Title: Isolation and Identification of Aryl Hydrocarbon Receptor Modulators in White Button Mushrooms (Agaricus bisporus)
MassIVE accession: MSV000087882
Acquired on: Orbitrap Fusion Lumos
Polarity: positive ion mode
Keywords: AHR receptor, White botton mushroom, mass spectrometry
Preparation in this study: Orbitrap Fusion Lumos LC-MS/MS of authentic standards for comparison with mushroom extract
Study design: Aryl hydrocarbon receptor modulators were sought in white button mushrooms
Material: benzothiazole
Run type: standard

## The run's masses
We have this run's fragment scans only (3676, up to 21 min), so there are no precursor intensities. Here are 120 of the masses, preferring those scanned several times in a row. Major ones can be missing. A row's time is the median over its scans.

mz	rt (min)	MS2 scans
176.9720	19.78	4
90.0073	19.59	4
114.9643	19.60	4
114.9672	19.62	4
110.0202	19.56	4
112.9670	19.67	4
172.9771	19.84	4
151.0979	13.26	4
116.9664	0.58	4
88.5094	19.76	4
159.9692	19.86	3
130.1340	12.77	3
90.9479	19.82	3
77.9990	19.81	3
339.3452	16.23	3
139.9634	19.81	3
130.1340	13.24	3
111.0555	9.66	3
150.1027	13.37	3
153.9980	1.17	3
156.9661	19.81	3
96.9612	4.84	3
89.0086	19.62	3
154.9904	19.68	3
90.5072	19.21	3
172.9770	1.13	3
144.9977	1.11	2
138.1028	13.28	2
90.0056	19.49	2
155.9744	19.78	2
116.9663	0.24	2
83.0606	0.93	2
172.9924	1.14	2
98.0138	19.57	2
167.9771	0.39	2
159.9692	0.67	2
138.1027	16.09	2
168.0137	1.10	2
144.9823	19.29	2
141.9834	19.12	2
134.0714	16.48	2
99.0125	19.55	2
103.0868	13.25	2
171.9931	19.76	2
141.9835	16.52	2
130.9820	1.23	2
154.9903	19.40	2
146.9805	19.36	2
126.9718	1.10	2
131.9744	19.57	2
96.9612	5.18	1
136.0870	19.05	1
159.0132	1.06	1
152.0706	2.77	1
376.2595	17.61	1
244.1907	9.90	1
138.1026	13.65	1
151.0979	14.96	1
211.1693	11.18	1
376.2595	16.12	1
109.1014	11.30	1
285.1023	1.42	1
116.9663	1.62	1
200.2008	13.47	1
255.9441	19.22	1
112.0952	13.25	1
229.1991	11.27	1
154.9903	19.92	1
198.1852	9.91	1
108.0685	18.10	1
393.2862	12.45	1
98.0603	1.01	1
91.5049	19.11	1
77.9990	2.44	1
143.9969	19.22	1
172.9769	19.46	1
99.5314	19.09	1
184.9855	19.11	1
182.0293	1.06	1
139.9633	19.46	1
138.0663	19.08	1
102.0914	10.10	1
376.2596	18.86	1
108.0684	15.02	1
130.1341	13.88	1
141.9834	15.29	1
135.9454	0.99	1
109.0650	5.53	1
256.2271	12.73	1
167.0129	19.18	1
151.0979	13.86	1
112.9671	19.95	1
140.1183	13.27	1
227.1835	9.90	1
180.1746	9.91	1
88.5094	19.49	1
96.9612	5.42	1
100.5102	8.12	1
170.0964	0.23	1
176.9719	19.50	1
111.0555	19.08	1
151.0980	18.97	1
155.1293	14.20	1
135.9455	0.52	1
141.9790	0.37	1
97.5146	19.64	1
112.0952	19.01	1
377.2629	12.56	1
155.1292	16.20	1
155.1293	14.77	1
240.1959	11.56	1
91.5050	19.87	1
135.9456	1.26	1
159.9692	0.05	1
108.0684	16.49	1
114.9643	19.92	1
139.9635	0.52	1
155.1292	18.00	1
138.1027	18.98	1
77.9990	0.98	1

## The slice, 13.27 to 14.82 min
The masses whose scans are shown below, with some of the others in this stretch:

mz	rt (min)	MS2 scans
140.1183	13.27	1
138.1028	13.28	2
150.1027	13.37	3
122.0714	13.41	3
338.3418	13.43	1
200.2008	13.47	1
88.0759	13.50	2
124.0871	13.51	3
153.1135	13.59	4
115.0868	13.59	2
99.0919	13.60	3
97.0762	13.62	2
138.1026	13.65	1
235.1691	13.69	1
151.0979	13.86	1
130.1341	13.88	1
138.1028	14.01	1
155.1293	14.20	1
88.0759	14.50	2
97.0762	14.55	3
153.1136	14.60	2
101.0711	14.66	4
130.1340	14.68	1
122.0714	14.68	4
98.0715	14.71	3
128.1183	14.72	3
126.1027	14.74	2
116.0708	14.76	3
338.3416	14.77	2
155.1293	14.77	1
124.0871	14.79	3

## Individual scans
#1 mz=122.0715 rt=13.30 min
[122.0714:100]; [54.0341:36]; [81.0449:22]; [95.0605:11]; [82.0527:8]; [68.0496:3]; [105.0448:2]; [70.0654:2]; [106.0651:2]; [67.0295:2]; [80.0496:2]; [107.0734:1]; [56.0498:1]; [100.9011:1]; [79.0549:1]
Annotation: Ion formula C6H8N3+; adduct and structure open. Estimated probability 1.00.
Assigned peaks:
  122.0714: C6H8N3+ (precursor)
  105.0448: C6H5N2+ (NH3 lost)
  95.0605: C5H7N2+ (HCN lost)
  81.0449: C4H5N2+ (C2H3N lost)
  80.0496: C5H6N+ (CH2N2 lost)
  68.0496: C4H6N+ (C2H2N2 lost)
  67.0295: C3H3N2+ (C3H5N lost)
  54.0341: C3H4N+ (C3H4N2 lost)

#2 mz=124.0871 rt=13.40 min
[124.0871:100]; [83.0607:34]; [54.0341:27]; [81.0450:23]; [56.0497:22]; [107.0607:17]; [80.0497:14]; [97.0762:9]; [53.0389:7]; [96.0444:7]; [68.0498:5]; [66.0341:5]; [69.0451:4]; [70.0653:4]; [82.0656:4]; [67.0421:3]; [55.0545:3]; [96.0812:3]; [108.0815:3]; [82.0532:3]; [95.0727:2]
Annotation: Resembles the [M+H]+ spectrum of 5-methylcytosine (Cc1cnc(=O)[nH]c1N, m/z 126.0662); the precursor differs by +CH2 -O. Ion C6H10N3+, neutral C6H9N3. The formula is firmer than the structure.
Assigned peaks:
  124.0871: C6H10N3+ (precursor)
  107.0607: C6H7N2+ (NH3 lost)
  83.0607: C4H7N2+ (C2H3N lost)
  81.0450: C4H5N2+ (C2H5N lost)
  80.0497: C5H6N+ (CH4N2 lost)
  69.0451: C3H5N2+ (C3H5N lost)
  66.0341: C4H4N+ (C2H6N2 lost)
  56.0497: C3H6N+ (C3H4N2 lost)
  54.0341: C3H4N+ (C3H6N2 lost)

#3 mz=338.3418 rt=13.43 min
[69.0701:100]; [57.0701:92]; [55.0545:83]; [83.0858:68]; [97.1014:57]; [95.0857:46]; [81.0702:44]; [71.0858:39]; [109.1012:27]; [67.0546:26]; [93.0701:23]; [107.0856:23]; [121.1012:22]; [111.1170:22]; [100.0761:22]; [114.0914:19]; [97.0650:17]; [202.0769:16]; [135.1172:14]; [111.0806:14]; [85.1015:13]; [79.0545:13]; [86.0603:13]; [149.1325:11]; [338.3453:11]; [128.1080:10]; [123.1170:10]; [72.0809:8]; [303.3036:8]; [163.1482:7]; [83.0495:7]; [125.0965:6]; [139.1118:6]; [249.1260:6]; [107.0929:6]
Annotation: [M+H]+ of FA 22:1 amide, C22H43NO; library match, given at the level the spectrum supports. Double-bond position and branching are not determined. (fatty acid amide).
Assigned peaks:
  338.3453: C22H44NO+ (precursor)
  163.1482: C12H19+
  149.1325: C11H17+
  139.1118: C9H15O+
  135.1172: C10H15+
  128.1080: C7H14NO+
  125.0965: C8H13O+
  123.1170: C9H15+
  121.1012: C9H13+
  114.0914: C6H12NO+
  111.1170: C8H15+
  111.0806: C7H11O+
  109.1012: C8H13+
  107.0856: C8H11+
  100.0761: C5H10NO+
  97.1014: C7H13+
  97.0650: C6H9O+
  95.0857: C7H11+
  93.0701: C7H9+
  86.0603: C4H8NO+
  85.1015: C6H13+
  83.0858: C6H11+
  81.0702: C6H9+
  71.0858: C5H11+
  69.0701: C5H9+
  67.0546: C5H7+
  57.0701: C4H9+
  55.0545: C4H7+

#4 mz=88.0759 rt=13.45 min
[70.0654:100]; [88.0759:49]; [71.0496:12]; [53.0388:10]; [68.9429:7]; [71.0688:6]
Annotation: Ion formula C4H10NO+; adduct and structure open. Possibly formed in the source. Estimated probability 0.92.
Assigned peaks:
  88.0759: C4H10NO+ (precursor)
  71.0496: C4H7O+ (NH3 lost)
  70.0654: C4H8N+ (H2O lost)
  53.0388: C4H5+ (H2O + NH3 lost)

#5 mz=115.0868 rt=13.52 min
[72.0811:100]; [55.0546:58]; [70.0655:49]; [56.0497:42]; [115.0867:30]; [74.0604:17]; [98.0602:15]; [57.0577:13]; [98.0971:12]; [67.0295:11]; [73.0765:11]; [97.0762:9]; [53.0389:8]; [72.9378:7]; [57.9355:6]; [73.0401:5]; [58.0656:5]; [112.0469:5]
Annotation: C5H11N2O+; most likely C5H10N2O as [M+H]+. No structure assigned. Estimated probability 0.86.
Assigned peaks:
  115.0867: C5H11N2O+ (precursor)
  98.0602: C5H8NO+ (NH3 lost)
  97.0762: C5H9N2+ (H2O lost)
  74.0604: C3H8NO+ (C2H3N lost)
  73.0765: C3H9N2+ (C2H2O lost)
  73.0401: C2H5N2O+ (C3H6 lost)
  72.0811: C4H10N+ (HNCO lost)
  70.0655: C4H8N+ (CH3NO lost)
  67.0295: C3H3N2+
  58.0656: C3H8N+ (C2H3NO lost)
  56.0497: C3H6N+ (C2H5NO lost)
  55.0546: C4H7+ (CH4N2O lost)
  53.0389: C4H5+ (CH6N2O lost)

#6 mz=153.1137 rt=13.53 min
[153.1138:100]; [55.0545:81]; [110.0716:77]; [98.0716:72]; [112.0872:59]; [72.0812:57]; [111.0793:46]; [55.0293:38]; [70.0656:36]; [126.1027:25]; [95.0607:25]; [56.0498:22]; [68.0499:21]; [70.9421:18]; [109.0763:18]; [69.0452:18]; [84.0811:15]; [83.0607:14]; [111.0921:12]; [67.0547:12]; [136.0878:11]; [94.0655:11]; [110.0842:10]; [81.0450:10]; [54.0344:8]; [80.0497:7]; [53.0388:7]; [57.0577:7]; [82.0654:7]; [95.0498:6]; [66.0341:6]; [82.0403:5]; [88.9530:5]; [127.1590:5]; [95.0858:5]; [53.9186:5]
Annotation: Ion formula C7H13N4+; adduct and structure open. Estimated probability 1.00.
Assigned peaks:
  153.1138: C7H13N4+ (precursor)
  136.0878: C7H10N3+ (NH3 lost)
  126.1027: C6H12N3+ (HCN lost)
  112.0872: C5H10N3+ (C2H3N lost)
  111.0921: C6H11N2+ (CH2N2 lost)
  110.0716: C5H8N3+ (C2H5N lost)
  109.0763: C6H9N2+ (CH4N2 lost)
  98.0716: C4H8N3+ (C3H5N lost)
  95.0607: C5H7N2+ (C2H6N2 lost)
  94.0655: C6H8N+ (CH5N3 lost)
  84.0811: C5H10N+ (C2H3N3 lost)
  83.0607: C4H7N2+ (C3H6N2 lost)
  82.0654: C5H8N+ (C2H5N3 lost)
  82.0403: C3H4N3+ (C4H9N lost)
  81.0450: C4H5N2+ (C3H8N2 lost)
  80.0497: C5H6N+ (C2H7N3 lost)
  72.0812: C4H10N+ (C3H3N3 lost)
  70.0656: C4H8N+ (C3H5N3 lost)
  69.0452: C3H5N2+ (C4H8N2 lost)
  68.0499: C4H6N+ (C3H7N3 lost)
  67.0547: C5H7+ (C2H6N4 lost)
  66.0341: C4H4N+ (C3H9N3 lost)
  56.0498: C3H6N+ (C4H7N3 lost)
  55.0545: C4H7+ (C3H6N4 lost)
  55.0293: C2H3N2+ (C5H10N2 lost)
  54.0344: C3H4N+ (C4H9N3 lost)
  53.0388: C4H5+

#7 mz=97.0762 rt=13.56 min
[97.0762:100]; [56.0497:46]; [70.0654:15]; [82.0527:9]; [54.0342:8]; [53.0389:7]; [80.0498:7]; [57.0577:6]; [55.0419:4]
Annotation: Ion formula C5H9N2+; adduct and structure open. Estimated probability 1.00.
Assigned peaks:
  97.0762: C5H9N2+ (precursor)
  80.0498: C5H6N+ (NH3 lost)
  70.0654: C4H8N+ (HCN lost)
  56.0497: C3H6N+ (C2H3N lost)
  54.0342: C3H4N+ (C2H5N lost)
  53.0389: C4H5+ (CH4N2 lost)

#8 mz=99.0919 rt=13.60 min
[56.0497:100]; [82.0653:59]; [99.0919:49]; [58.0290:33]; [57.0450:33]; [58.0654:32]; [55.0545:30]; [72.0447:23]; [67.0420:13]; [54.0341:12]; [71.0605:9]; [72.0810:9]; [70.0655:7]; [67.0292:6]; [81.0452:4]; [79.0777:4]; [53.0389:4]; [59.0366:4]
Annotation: Ion formula C5H11N2+; adduct and structure open. Estimated probability 0.99.
Assigned peaks:
  99.0919: C5H11N2+ (precursor)
  82.0653: C5H8N+ (NH3 lost)
  72.0810: C4H10N+ (HCN lost)
  71.0605: C3H7N2+ (C2H4 lost)
  70.0655: C4H8N+ (CH3N lost)
  58.0654: C3H8N+ (C2H3N lost)
  57.0450: C2H5N2+ (C3H6 lost)
  56.0497: C3H6N+ (C2H5N lost)
  55.0545: C4H7+ (CH4N2 lost)
  54.0341: C3H4N+ (C2H7N lost)

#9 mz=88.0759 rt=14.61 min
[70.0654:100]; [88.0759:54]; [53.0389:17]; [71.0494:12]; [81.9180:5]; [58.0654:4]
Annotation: C4H10NO+; most likely C4H9NO as [M+H]+. No structure assigned. Estimated probability 0.89.
Assigned peaks:
  88.0759: C4H10NO+ (precursor)
  71.0494: C4H7O+ (NH3 lost)
  70.0654: C4H8N+ (H2O lost)
  58.0654: C3H8N+ (CH2O lost)
  53.0389: C4H5+ (H2O + NH3 lost)
Ranked candidates for C4H9NO [M+H]+:
  37% 3-aminobut-3-en-2-ol, C=C(N)C(C)O
  12% 4-aminobut-3-en-2-ol, CC(O)C=CN
  4% 1-aminobut-3-en-2-ol, C=CC(O)CN
  3% 2-(1-Aziridinyl)ethanol, OCCN1CC1
  44% not listed

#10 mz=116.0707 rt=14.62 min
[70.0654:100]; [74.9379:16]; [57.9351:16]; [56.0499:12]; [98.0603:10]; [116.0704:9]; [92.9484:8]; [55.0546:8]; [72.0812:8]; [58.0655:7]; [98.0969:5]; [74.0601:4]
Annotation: C5H10NO2+; most likely C5H9NO2 as [M+H]+. No structure assigned. Estimated probability 0.87.
Assigned peaks:
  116.0704: C5H10NO2+ (precursor)
  98.0603: C5H8NO+ (H2O lost)
  74.0601: C3H8NO+ (C2H2O lost)
  72.0812: C4H10N+ (CO2 lost)
  70.0654: C4H8N+ (CH2O2 lost)
  58.0655: C3H8N+ (C2H2O2 lost)
  56.0499: C3H6N+ (C2H4O2 lost)
  55.0546: C4H7+ (CH3NO2 lost)
Ranked candidates for C5H9NO2 [M+H]+:
  22% Proline, O=C(O)C1CCCN1
  6% 4-iminopentanoic acid, CC(=N)CCC(=O)O
  72% not listed

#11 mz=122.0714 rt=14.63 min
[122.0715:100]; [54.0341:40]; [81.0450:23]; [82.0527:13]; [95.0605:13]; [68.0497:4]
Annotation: Ion formula C6H8N3+; adduct and structure open. Estimated probability 1.00.
Assigned peaks:
  122.0715: C6H8N3+ (precursor)
  95.0605: C5H7N2+ (HCN lost)
  81.0450: C4H5N2+ (C2H3N lost)
  68.0497: C4H6N+ (C2H2N2 lost)
  54.0341: C3H4N+ (C3H4N2 lost)

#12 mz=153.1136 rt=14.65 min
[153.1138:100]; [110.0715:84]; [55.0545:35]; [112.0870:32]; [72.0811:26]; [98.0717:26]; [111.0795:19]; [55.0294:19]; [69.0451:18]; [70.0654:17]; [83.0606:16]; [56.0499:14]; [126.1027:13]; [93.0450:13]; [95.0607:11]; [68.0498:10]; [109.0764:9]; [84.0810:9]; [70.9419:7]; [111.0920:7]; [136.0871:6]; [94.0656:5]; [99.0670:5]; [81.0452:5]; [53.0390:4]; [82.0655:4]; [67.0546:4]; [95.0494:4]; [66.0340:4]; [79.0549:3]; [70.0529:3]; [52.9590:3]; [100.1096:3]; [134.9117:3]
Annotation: Ion formula C7H13N4+; adduct and structure open. Estimated probability 1.00. Class: Azoles.
Assigned peaks:
  153.1138: C7H13N4+ (precursor)
  136.0871: C7H10N3+ (NH3 lost)
  126.1027: C6H12N3+ (HCN lost)
  112.0870: C5H10N3+ (C2H3N lost)
  111.0920: C6H11N2+ (CH2N2 lost)
  110.0715: C5H8N3+ (C2H5N lost)
  109.0764: C6H9N2+ (CH4N2 lost)
  98.0717: C4H8N3+ (C3H5N lost)
  95.0607: C5H7N2+ (C2H6N2 lost)
  94.0656: C6H8N+ (CH5N3 lost)
  93.0450: C5H5N2+ (C2H8N2 lost)
  84.0810: C5H10N+ (C2H3N3 lost)
  83.0606: C4H7N2+ (C3H6N2 lost)
  82.0655: C5H8N+ (C2H5N3 lost)
  81.0452: C4H5N2+ (C3H8N2 lost)
  72.0811: C4H10N+ (C3H3N3 lost)
  70.0654: C4H8N+ (C3H5N3 lost)
  69.0451: C3H5N2+ (C4H8N2 lost)
  68.0498: C4H6N+ (C3H7N3 lost)
  67.0546: C5H7+ (C2H6N4 lost)
  66.0340: C4H4N+ (C3H9N3 lost)
  56.0499: C3H6N+ (C4H7N3 lost)
  55.0545: C4H7+ (C3H6N4 lost)
  55.0294: C2H3N2+ (C5H10N2 lost)
  53.0390: C4H5+

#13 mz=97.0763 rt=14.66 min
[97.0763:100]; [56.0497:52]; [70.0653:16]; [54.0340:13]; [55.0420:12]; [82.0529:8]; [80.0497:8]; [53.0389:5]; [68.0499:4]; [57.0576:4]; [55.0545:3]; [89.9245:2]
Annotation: Ion formula C5H9N2+; adduct and structure open. Estimated probability 1.00.
Assigned peaks:
  97.0763: C5H9N2+ (precursor)
  80.0497: C5H6N+ (NH3 lost)
  70.0653: C4H8N+ (HCN lost)
  68.0499: C4H6N+ (CH3N lost)
  56.0497: C3H6N+ (C2H3N lost)
  55.0545: C4H7+ (CH2N2 lost)
  54.0340: C3H4N+ (C2H5N lost)
  53.0389: C4H5+ (CH4N2 lost)

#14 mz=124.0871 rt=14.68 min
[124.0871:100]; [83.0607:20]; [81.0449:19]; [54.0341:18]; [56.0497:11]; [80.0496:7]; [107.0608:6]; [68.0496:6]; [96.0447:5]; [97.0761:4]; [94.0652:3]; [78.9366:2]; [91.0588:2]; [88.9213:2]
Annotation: Ion formula C6H10N3+; adduct and structure open. Estimated probability 1.00.
Assigned peaks:
  124.0871: C6H10N3+ (precursor)
  107.0608: C6H7N2+ (NH3 lost)
  97.0761: C5H9N2+ (HCN lost)
  83.0607: C4H7N2+ (C2H3N lost)
  81.0449: C4H5N2+ (C2H5N lost)
  80.0496: C5H6N+ (CH4N2 lost)
  68.0496: C4H6N+ (C2H4N2 lost)
  56.0497: C3H6N+ (C3H4N2 lost)
  54.0341: C3H4N+ (C3H6N2 lost)

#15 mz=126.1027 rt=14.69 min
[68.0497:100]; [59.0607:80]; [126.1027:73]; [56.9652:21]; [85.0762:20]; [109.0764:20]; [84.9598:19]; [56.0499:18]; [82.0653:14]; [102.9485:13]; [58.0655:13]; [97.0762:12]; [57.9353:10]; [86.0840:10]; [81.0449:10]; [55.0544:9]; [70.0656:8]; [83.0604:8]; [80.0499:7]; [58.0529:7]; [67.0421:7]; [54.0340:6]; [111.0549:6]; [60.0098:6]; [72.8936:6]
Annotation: Ion formula C6H12N3+; adduct and structure open. Estimated probability 1.00.
Assigned peaks:
  126.1027: C6H12N3+ (precursor)
  109.0764: C6H9N2+ (NH3 lost)
  97.0762: C5H9N2+ (CH3N lost)
  85.0762: C4H9N2+ (C2H3N lost)
  83.0604: C4H7N2+ (C2H5N lost)
  82.0653: C5H8N+ (CH4N2 lost)
  81.0449: C4H5N2+ (C2H7N lost)
  80.0499: C5H6N+ (CH6N2 lost)
  70.0656: C4H8N+ (C2H4N2 lost)
  68.0497: C4H6N+ (C2H6N2 lost)
  59.0607: C2H7N2+ (C4H5N lost)
  58.0655: C3H8N+ (C3H4N2 lost)
  56.0499: C3H6N+ (C3H6N2 lost)
  55.0544: C4H7+ (C2H5N3 lost)
  54.0340: C3H4N+ (C3H8N2 lost)

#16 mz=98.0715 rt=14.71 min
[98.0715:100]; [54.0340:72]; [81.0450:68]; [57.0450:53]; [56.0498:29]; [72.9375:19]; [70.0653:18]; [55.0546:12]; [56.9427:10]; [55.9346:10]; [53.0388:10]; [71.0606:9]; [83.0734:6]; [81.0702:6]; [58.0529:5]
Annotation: Ion formula C4H8N3+; adduct and structure open. Estimated probability 1.00.
Assigned peaks:
  98.0715: C4H8N3+ (precursor)
  81.0450: C4H5N2+ (NH3 lost)
  71.0606: C3H7N2+ (HCN lost)
  57.0450: C2H5N2+ (C2H3N lost)
  56.0498: C3H6N+ (CH2N2 lost)
  54.0340: C3H4N+ (CH4N2 lost)

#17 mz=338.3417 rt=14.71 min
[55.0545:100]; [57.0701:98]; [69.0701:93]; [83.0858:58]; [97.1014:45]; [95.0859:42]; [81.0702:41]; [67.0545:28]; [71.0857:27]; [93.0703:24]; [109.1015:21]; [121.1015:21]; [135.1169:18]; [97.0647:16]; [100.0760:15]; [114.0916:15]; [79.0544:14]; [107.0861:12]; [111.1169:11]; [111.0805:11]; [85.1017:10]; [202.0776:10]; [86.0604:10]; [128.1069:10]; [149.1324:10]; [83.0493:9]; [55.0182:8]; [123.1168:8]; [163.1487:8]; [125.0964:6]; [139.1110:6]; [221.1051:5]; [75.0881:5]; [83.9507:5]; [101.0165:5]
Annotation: C22H43NO, seen as [M+H]+: FA 22:1 amide. The chain is known only by its carbons and double bonds. Compound class: fatty acid amide.
Assigned peaks:
  163.1487: C12H19+
  149.1324: C11H17+
  135.1169: C10H15+
  128.1069: C7H14NO+
  125.0964: C8H13O+
  123.1168: C9H15+
  121.1015: C9H13+
  114.0916: C6H12NO+
  111.1169: C8H15+
  111.0805: C7H11O+
  109.1015: C8H13+
  107.0861: C8H11+
  100.0760: C5H10NO+
  97.1014: C7H13+
  97.0647: C6H9O+
  95.0859: C7H11+
  93.0703: C7H9+
  86.0604: C4H8NO+
  85.1017: C6H13+
  83.0858: C6H11+
  81.0702: C6H9+
  71.0857: C5H11+
  69.0701: C5H9+
  67.0545: C5H7+
  57.0701: C4H9+
  55.0545: C4H7+

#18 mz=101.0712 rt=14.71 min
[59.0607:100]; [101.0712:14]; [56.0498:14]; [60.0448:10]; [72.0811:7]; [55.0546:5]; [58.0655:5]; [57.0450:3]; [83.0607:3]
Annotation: C4H9N2O+; most likely C4H8N2O as [M+H]+. No structure assigned. Estimated probability 0.80.
Assigned peaks:
  101.0712: C4H9N2O+ (precursor)
  60.0448: C2H6NO+ (C2H3N lost)
  59.0607: C2H7N2+ (C2H2O lost)
  58.0655: C3H8N+ (HNCO lost)
  56.0498: C3H6N+ (CH3NO lost)

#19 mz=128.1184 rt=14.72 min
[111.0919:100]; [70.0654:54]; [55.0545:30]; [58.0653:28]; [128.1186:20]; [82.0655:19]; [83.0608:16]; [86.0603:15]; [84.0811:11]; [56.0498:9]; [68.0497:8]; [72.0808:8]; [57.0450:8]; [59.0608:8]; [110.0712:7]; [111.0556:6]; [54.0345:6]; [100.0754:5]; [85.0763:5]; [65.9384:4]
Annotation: Ion formula C6H14N3+; adduct and structure open. Estimated probability 1.00.
Assigned peaks:
  128.1186: C6H14N3+ (precursor)
  111.0919: C6H11N2+ (NH3 lost)
  85.0763: C4H9N2+ (C2H5N lost)
  84.0811: C5H10N+ (CH4N2 lost)
  83.0608: C4H7N2+ (C2H7N lost)
  82.0655: C5H8N+ (CH6N2 lost)
  72.0808: C4H10N+ (C2H4N2 lost)
  70.0654: C4H8N+ (C2H6N2 lost)
  68.0497: C4H6N+ (C2H8N2 lost)
  59.0608: C2H7N2+ (C4H7N lost)
  58.0653: C3H8N+ (C3H6N2 lost)
  57.0450: C2H5N2+ (C4H9N lost)
  56.0498: C3H6N+ (C3H8N2 lost)
  55.0545: C4H7+ (C2H7N3 lost)
  54.0345: C3H4N+ (C3H10N2 lost)
Ranked candidates for C6H13N3 [M+H]+:
  8% 3-(3-aminopropylamino)propanenitrile, N#CCCNCCCN
  6% (2-methyl-1,4,5,6-tetrahydropyrimidin-6-yl)methanamine, CC1=NCCC(CN)N1
  86% not listed

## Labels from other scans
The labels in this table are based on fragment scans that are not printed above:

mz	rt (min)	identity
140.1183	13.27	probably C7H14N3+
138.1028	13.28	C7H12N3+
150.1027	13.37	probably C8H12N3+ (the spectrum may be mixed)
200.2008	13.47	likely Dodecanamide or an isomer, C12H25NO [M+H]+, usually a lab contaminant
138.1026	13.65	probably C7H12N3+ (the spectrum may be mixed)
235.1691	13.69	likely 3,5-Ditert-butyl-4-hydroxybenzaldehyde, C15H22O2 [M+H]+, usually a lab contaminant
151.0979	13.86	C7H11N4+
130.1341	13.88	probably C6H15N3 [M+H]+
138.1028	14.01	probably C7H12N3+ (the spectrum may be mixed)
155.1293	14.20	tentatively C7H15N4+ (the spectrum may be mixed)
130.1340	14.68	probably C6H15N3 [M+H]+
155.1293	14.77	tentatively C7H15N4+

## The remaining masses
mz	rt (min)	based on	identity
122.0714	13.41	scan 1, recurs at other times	C6H8N3+ (perhaps background, or a peak's tail)
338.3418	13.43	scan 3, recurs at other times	putatively FA 22:1 amide, C22H43NO [M+H]+, usually a lab contaminant (perhaps background, or a peak's tail)
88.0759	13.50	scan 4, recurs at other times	C4H10NO+ (perhaps background, or a peak's tail)
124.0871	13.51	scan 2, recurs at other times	probably C6H9N3 [M+H]+ (perhaps background, or a peak's tail)
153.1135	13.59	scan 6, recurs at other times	C7H13N4+ (perhaps background, or a peak's tail)
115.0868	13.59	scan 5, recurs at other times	probably C5H10N2O [M+H]+ (perhaps background, or a peak's tail)
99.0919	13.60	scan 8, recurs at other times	C5H11N2+ (perhaps background, or a peak's tail)
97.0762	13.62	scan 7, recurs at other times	C5H9N2+ (perhaps background, or a peak's tail)
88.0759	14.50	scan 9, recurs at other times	probably C4H9NO [M+H]+ (perhaps background, or a peak's tail)
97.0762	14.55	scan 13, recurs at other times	C5H9N2+ (perhaps background, or a peak's tail)
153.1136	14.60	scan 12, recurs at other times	C7H13N4+ (perhaps background, or a peak's tail)
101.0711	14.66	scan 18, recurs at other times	probably C4H8N2O [M+H]+ (perhaps background, or a peak's tail)
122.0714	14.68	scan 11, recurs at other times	C6H8N3+ (perhaps background, or a peak's tail)
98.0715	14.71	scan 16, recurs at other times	C4H8N3+ (perhaps background, or a peak's tail)
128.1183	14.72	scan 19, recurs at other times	C6H14N3+ (perhaps background, or a peak's tail)
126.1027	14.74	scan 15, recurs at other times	C6H12N3+ (perhaps background, or a peak's tail)
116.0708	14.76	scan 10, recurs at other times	probably C5H9NO2 [M+H]+ (perhaps background, or a peak's tail)
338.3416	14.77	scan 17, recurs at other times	putatively FA 22:1 amide, C22H43NO [M+H]+, usually a lab contaminant (perhaps background, or a peak's tail)
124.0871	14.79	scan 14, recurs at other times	C6H10N3+ (perhaps background, or a peak's tail)